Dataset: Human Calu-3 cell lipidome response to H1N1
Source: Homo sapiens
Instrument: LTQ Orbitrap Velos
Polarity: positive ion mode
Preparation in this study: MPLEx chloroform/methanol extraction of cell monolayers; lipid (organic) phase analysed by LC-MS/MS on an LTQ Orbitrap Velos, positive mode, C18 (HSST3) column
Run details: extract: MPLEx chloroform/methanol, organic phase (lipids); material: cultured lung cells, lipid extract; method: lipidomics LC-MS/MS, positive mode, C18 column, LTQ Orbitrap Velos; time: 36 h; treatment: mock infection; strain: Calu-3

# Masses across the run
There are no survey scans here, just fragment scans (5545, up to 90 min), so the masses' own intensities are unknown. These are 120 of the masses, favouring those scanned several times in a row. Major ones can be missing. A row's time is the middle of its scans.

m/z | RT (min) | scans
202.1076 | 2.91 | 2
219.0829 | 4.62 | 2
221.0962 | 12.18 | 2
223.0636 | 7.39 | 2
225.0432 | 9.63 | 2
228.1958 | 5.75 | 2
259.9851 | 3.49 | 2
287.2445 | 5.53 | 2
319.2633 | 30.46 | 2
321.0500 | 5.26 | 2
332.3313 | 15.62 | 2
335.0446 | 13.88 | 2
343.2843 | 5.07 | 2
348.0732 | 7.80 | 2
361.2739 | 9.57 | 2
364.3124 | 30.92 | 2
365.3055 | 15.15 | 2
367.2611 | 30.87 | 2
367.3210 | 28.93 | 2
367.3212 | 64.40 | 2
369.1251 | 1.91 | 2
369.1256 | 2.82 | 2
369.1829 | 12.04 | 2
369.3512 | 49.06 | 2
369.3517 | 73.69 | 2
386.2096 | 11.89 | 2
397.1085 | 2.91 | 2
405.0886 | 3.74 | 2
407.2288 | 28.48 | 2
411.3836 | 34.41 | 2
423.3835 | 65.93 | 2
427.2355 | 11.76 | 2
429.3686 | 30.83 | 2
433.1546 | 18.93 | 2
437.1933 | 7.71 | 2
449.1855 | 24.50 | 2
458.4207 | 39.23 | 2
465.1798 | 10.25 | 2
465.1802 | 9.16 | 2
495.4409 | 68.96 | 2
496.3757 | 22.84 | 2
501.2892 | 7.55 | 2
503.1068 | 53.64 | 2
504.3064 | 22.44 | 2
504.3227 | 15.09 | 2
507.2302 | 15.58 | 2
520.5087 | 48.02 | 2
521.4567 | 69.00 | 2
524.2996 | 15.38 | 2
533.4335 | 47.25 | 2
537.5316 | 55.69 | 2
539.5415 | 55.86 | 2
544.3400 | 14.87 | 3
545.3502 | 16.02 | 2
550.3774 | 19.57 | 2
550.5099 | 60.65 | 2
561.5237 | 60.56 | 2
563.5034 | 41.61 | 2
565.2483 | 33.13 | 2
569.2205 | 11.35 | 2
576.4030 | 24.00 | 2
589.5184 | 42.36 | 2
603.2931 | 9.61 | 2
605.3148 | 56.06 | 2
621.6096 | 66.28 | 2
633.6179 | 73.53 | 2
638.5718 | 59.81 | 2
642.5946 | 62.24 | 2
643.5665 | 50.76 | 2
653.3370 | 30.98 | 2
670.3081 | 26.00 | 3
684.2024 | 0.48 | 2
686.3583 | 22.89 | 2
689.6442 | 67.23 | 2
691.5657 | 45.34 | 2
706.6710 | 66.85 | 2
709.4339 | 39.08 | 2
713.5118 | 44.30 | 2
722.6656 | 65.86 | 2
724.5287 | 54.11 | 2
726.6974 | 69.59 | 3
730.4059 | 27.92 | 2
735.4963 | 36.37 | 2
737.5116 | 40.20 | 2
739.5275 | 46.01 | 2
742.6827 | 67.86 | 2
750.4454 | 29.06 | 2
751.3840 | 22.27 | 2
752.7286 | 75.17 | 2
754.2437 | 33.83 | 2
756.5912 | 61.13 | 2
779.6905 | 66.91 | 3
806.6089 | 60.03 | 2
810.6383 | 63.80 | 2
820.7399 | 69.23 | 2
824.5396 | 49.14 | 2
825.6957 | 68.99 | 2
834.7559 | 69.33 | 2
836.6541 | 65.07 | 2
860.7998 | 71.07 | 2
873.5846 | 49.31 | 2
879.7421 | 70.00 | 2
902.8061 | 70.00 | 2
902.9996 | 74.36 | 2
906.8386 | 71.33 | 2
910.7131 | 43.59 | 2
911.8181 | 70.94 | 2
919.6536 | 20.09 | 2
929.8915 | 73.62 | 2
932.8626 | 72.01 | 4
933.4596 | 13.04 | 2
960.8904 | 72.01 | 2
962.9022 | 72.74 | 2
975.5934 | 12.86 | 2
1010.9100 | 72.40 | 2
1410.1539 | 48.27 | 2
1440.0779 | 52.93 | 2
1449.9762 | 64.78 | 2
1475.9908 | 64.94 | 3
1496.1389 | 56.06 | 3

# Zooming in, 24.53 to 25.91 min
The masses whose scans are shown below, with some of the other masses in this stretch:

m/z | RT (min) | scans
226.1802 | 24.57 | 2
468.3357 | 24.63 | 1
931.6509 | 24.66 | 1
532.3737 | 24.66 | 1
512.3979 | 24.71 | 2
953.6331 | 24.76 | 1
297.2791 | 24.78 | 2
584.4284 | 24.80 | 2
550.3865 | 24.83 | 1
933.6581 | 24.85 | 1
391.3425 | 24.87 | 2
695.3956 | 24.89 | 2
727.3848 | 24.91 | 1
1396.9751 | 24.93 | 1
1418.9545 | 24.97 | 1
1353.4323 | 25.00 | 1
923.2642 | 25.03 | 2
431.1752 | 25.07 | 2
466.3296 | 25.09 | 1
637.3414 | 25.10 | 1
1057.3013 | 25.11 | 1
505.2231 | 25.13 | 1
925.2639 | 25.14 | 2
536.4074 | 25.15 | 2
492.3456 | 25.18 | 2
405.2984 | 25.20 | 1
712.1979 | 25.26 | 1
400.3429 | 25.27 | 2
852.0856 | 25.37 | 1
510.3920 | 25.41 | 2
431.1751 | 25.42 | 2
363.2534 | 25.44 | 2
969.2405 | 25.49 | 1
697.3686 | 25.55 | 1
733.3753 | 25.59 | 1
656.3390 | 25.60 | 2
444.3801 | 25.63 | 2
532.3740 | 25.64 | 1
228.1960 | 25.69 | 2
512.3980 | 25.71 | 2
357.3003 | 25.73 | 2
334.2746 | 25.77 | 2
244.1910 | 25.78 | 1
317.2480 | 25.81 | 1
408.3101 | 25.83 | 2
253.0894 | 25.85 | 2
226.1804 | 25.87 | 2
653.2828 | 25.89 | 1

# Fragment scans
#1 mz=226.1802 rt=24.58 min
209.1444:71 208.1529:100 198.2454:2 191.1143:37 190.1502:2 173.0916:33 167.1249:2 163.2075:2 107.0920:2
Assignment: The ion is C13H24NO2+. A better scan would help confirm this. Much of the strong signal is not assigned to this ion.

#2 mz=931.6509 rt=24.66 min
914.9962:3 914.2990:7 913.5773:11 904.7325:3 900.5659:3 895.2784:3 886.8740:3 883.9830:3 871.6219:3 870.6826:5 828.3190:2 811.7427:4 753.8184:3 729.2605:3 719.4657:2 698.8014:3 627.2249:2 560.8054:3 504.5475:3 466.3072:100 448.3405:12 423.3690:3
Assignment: Tentative composition C46H97N2O12P2+. This ion alone may not settle the call. Confidence 0.51.
Fragment ions: m/z 448.3405 C27H46NO4+; m/z 466.3072 C26H45NO4P+

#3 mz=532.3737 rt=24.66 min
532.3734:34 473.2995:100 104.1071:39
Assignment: Ion C26H56NNaO6P+, likely [M+Na]+ of C26H56NO6P; structure open. Confidence 0.80. Likely class: Glycerophospholipids.
Fragment ions: m/z 104.1071 C5H14NO+; m/z 473.2995 C23H47NaO6P+; m/z 532.3734 precursor

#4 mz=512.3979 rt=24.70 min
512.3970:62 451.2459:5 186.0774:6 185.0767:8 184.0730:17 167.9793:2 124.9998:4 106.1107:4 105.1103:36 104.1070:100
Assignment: Tentative composition C26H57NO6P+. What was isolated is the M+2 isotope of that ion. Confidence 0.76.

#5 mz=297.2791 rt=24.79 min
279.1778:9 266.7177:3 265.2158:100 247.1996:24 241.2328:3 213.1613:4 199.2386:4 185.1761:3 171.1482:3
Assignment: The ion is C19H37O2+. A better scan would help confirm this. Much of the strong signal is not assigned to this ion.

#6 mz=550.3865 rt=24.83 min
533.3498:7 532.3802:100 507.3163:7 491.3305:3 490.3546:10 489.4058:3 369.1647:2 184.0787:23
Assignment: Tentative composition C28H57NO7P+.

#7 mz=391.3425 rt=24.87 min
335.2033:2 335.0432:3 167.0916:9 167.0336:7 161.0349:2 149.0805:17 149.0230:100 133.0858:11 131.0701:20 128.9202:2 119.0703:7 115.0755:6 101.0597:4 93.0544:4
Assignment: Ion C22H47O5+, likely [M+H]+ of C22H46O5; structure open.

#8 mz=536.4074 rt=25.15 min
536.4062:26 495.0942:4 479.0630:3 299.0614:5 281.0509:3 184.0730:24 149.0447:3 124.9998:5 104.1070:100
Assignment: Ion C28H59NO6P+, likely [M+H]+ of C28H58NO6P; structure open. Confidence 0.89. Likely class: Glycerophospholipids.
Fragment ions: m/z 104.1070 C5H14NO+; m/z 124.9998 C2H6O4P+; m/z 184.0730 C5H15NO4P+; m/z 536.4062 precursor

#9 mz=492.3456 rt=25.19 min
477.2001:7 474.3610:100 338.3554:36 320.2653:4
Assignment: The ion is C25H51NO6P+. A better scan would help confirm this. Much of the strong signal is not assigned to this ion.

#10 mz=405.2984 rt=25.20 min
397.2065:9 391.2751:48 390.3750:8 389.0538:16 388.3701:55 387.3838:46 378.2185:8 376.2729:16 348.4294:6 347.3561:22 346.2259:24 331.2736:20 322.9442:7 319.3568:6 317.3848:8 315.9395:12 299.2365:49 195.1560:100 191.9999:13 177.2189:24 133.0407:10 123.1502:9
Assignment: The ion is C23H42NaO4+. This ion alone may not settle the call.

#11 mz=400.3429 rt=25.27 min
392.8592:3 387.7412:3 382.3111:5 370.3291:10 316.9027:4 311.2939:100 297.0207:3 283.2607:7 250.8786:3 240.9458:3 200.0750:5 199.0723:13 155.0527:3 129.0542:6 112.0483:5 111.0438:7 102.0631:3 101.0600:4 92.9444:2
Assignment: The ion is C23H46NO4+. Confidence 0.95.
Fragment ions: m/z 101.0600 C5H9O2+; m/z 111.0438 C6H7O2+; m/z 129.0542 C6H9O3+; m/z 311.2939 C20H39O2+

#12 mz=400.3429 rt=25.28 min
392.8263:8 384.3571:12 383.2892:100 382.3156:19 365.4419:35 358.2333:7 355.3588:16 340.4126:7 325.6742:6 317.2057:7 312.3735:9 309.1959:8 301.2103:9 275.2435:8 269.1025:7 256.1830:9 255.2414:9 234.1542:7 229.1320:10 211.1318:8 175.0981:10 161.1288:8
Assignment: Tentative composition C23H46NO4+. Much of the strong signal is not assigned to this ion.

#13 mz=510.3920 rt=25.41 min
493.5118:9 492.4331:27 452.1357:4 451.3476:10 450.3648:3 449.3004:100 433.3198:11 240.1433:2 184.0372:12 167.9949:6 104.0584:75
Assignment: The ion is C26H57NO6P+. A better scan would help confirm this.

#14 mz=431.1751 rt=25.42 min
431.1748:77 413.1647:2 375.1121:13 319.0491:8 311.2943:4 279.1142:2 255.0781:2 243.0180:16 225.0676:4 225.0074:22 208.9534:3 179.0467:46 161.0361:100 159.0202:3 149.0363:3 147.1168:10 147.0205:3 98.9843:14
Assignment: Tentative composition C20H33O6P2+. Confidence 0.52.
Ranked candidates for C20H32O6P2 [M+H]+: COP1OCC2(CO1)COP(Oc1ccc(C(C)(C)C)cc1C(C)(C)C)OC2 (in silico), p=0.18; something else, p=0.82
Fragment ions: m/z 147.1168 C11H15+; m/z 161.0361 C6H10O3P+; m/z 225.0074 C6H11O5P2+; m/z 225.0676 C11H14O3P+; m/z 243.0180 C6H13O6P2+; m/z 319.0491 C12H17O6P2+; m/z 375.1121 C16H25O6P2+; m/z 431.1748 precursor

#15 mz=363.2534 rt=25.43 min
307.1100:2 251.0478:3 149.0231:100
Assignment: Ion C22H35O4+, likely [M+H]+ of C22H34O4; structure open. Confidence 0.98. Likely class: Benzene and substituted derivatives.
Ranked candidates for C22H34O4 [M+H]+: Diheptyl phthalate, CCCCCCCOC(=O)c1ccccc1C(=O)OCCCCCCC, p=0.09; 2-tetradecoxycarbonylbenzoic acid, CCCCCCCCCCCCCCOC(=O)c1ccccc1C(=O)O, p=0.05; Diisoheptyl phthalate, CC(C)CCCCOC(=O)c1ccccc1C(=O)OCCCCC(C)C, p=0.04; something else, p=0.82
Fragment ions: m/z 149.0231 C8H5O3+

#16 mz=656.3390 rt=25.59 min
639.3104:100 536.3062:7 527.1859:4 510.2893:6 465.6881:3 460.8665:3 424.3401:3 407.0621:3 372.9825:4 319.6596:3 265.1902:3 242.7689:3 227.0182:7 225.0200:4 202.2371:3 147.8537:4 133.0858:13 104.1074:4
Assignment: Precursor loses NH3 to 639.3104. Formula candidates: C31H50N3O12+, score 0.53. Assuming C31H50N3O12+: assigned product ions: 639.3104 C31H47N2O12+, 536.3062 C25H46NO11+, 527.1859 C23H31N2O12+, 510.2893 C23H44NO11+, 227.0182 C9H7O7+, 133.0858 C6H13O3+, 104.1074 C5H14NO+. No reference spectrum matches.

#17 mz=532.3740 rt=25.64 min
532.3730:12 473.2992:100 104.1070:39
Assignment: Likely the lipid PC O-18:0 (C26H56NO6P, [M+Na]+). Confidence 0.74.
Fragment ions: m/z 104.1070 C5H14NO+; m/z 473.2992 C23H47NaO6P+; m/z 532.3730 precursor

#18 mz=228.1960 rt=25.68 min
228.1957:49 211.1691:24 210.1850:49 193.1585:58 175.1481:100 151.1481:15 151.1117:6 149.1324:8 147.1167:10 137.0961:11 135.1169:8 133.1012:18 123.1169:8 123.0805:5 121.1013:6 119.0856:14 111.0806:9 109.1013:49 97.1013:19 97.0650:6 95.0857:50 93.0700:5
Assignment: The ion is C13H26NO2+. Confidence 1.00. Likely class: Fatty Acyls.
Fragment ions: m/z 93.0700 C7H9+; m/z 95.0857 C7H11+; m/z 97.0650 C6H9O+; m/z 97.1013 C7H13+; m/z 109.1013 C8H13+; m/z 111.0806 C7H11O+; m/z 119.0856 C9H11+; m/z 121.1013 C9H13+; m/z 123.0805 C8H11O+; m/z 123.1169 C9H15+; m/z 133.1012 C10H13+; m/z 135.1169 C10H15+; m/z 147.1167 C11H15+; m/z 149.1324 C11H17+; m/z 151.1117 C10H15O+; m/z 151.1481 C11H19+; m/z 175.1481 C13H19+; m/z 193.1585 C13H21O+; m/z 210.1850 C13H24NO+; m/z 211.1691 C13H23O2+; m/z 228.1957 precursor

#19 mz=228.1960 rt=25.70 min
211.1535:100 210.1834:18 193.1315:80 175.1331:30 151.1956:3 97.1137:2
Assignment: Tentative composition C13H26NO2+. A better scan would help confirm this. Much of the strong signal is not assigned to this ion.

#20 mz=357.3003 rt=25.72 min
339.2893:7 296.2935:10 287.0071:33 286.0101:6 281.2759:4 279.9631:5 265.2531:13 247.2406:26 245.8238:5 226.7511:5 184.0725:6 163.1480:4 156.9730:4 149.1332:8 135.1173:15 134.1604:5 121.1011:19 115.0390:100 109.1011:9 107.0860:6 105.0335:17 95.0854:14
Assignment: The ion is C21H41O4+. Confidence 0.93.
Fragment ions: m/z 95.0854 C7H11+; m/z 105.0335 C7H5O+; m/z 107.0860 C8H11+; m/z 109.1011 C8H13+; m/z 115.0390 C5H7O3+; m/z 121.1011 C9H13+; m/z 135.1173 C10H15+; m/z 149.1332 C11H17+; m/z 163.1480 C12H19+; m/z 265.2531 C18H33O+; m/z 339.2893 C21H39O3+

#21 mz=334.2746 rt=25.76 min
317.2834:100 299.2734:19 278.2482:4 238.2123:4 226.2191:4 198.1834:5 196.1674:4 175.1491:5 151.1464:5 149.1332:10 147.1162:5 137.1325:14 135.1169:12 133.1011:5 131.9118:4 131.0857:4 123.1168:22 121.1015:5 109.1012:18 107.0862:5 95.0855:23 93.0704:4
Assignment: Tentative composition C21H36NO2+.

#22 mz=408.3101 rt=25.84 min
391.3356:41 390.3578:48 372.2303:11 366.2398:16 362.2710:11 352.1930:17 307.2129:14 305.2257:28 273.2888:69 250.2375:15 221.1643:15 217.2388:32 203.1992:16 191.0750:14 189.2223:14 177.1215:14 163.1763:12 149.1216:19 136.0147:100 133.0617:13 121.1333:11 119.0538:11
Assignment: Tentative composition C24H42NO4+. A better scan would help confirm this.

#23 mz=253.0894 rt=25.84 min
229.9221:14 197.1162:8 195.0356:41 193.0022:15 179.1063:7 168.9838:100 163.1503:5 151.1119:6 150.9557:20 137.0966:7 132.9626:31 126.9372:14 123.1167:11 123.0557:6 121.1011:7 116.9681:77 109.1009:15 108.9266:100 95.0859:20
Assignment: By mass alone: 151.1119 C10H15O+, 137.0966 C9H13O+, 123.1167 C9H15+, 123.0557 C6H7N2O+, 121.1011 C9H13+, 109.1009 C8H13+, 95.0859 C7H11+. Formula: undetermined. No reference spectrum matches.

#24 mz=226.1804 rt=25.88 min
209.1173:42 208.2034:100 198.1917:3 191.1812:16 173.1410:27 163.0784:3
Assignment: The ion is C13H24NO2+. A better scan would help confirm this. Much of the strong signal is not assigned to this ion.

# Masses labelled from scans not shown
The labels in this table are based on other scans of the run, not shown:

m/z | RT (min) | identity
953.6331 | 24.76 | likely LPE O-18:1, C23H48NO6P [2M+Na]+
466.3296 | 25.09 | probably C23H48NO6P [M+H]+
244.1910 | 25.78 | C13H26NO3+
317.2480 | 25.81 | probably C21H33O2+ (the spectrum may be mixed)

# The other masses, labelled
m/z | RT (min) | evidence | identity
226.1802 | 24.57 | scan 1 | probably C13H24NO2+ (the spectrum may be mixed)
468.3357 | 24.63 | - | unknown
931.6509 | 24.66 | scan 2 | tentatively C46H97N2O12P2+
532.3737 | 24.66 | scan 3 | probably C26H56NO6P [M+Na]+
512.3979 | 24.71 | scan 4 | perhaps an isotope peak of C26H57NO6P+
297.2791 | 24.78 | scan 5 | probably C19H37O2+ (the spectrum may be mixed)
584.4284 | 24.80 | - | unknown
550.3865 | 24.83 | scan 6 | tentatively C28H57NO7P+
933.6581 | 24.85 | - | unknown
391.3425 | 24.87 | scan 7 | probably C22H46O5 [M+H]+
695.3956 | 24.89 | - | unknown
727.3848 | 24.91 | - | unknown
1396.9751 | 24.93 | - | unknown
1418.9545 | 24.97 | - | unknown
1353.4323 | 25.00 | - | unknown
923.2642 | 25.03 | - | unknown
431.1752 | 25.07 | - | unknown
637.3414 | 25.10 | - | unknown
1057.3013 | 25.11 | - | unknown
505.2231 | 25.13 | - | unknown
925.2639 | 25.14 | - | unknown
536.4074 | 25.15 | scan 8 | probably C28H58NO6P [M+H]+
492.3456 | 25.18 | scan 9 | probably C25H51NO6P+ (the spectrum may be mixed)
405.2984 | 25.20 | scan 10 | probably C23H42NaO4+
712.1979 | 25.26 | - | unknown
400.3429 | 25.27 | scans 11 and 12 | C23H46NO4+
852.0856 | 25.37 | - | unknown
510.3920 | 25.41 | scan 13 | probably C26H57NO6P+
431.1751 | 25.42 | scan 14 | tentatively C20H33O6P2+
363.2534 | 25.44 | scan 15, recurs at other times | probably C22H34O4 [M+H]+ (perhaps background, or a peak's tail)
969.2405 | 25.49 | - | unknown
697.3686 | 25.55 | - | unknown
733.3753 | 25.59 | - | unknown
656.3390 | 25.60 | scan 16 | unknown
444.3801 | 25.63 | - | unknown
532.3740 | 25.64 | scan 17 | likely PC O-18:0, C26H56NO6P [M+Na]+
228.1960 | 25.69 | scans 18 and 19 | C13H26NO2+
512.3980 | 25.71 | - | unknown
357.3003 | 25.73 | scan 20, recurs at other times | C21H41O4+ (perhaps background, or a peak's tail)
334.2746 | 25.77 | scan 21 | tentatively C21H36NO2+
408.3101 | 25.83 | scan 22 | tentatively C24H42NO4+
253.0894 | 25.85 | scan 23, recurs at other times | unknown (perhaps background, or a peak's tail)
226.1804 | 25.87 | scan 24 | probably C13H24NO2+ (the spectrum may be mixed)
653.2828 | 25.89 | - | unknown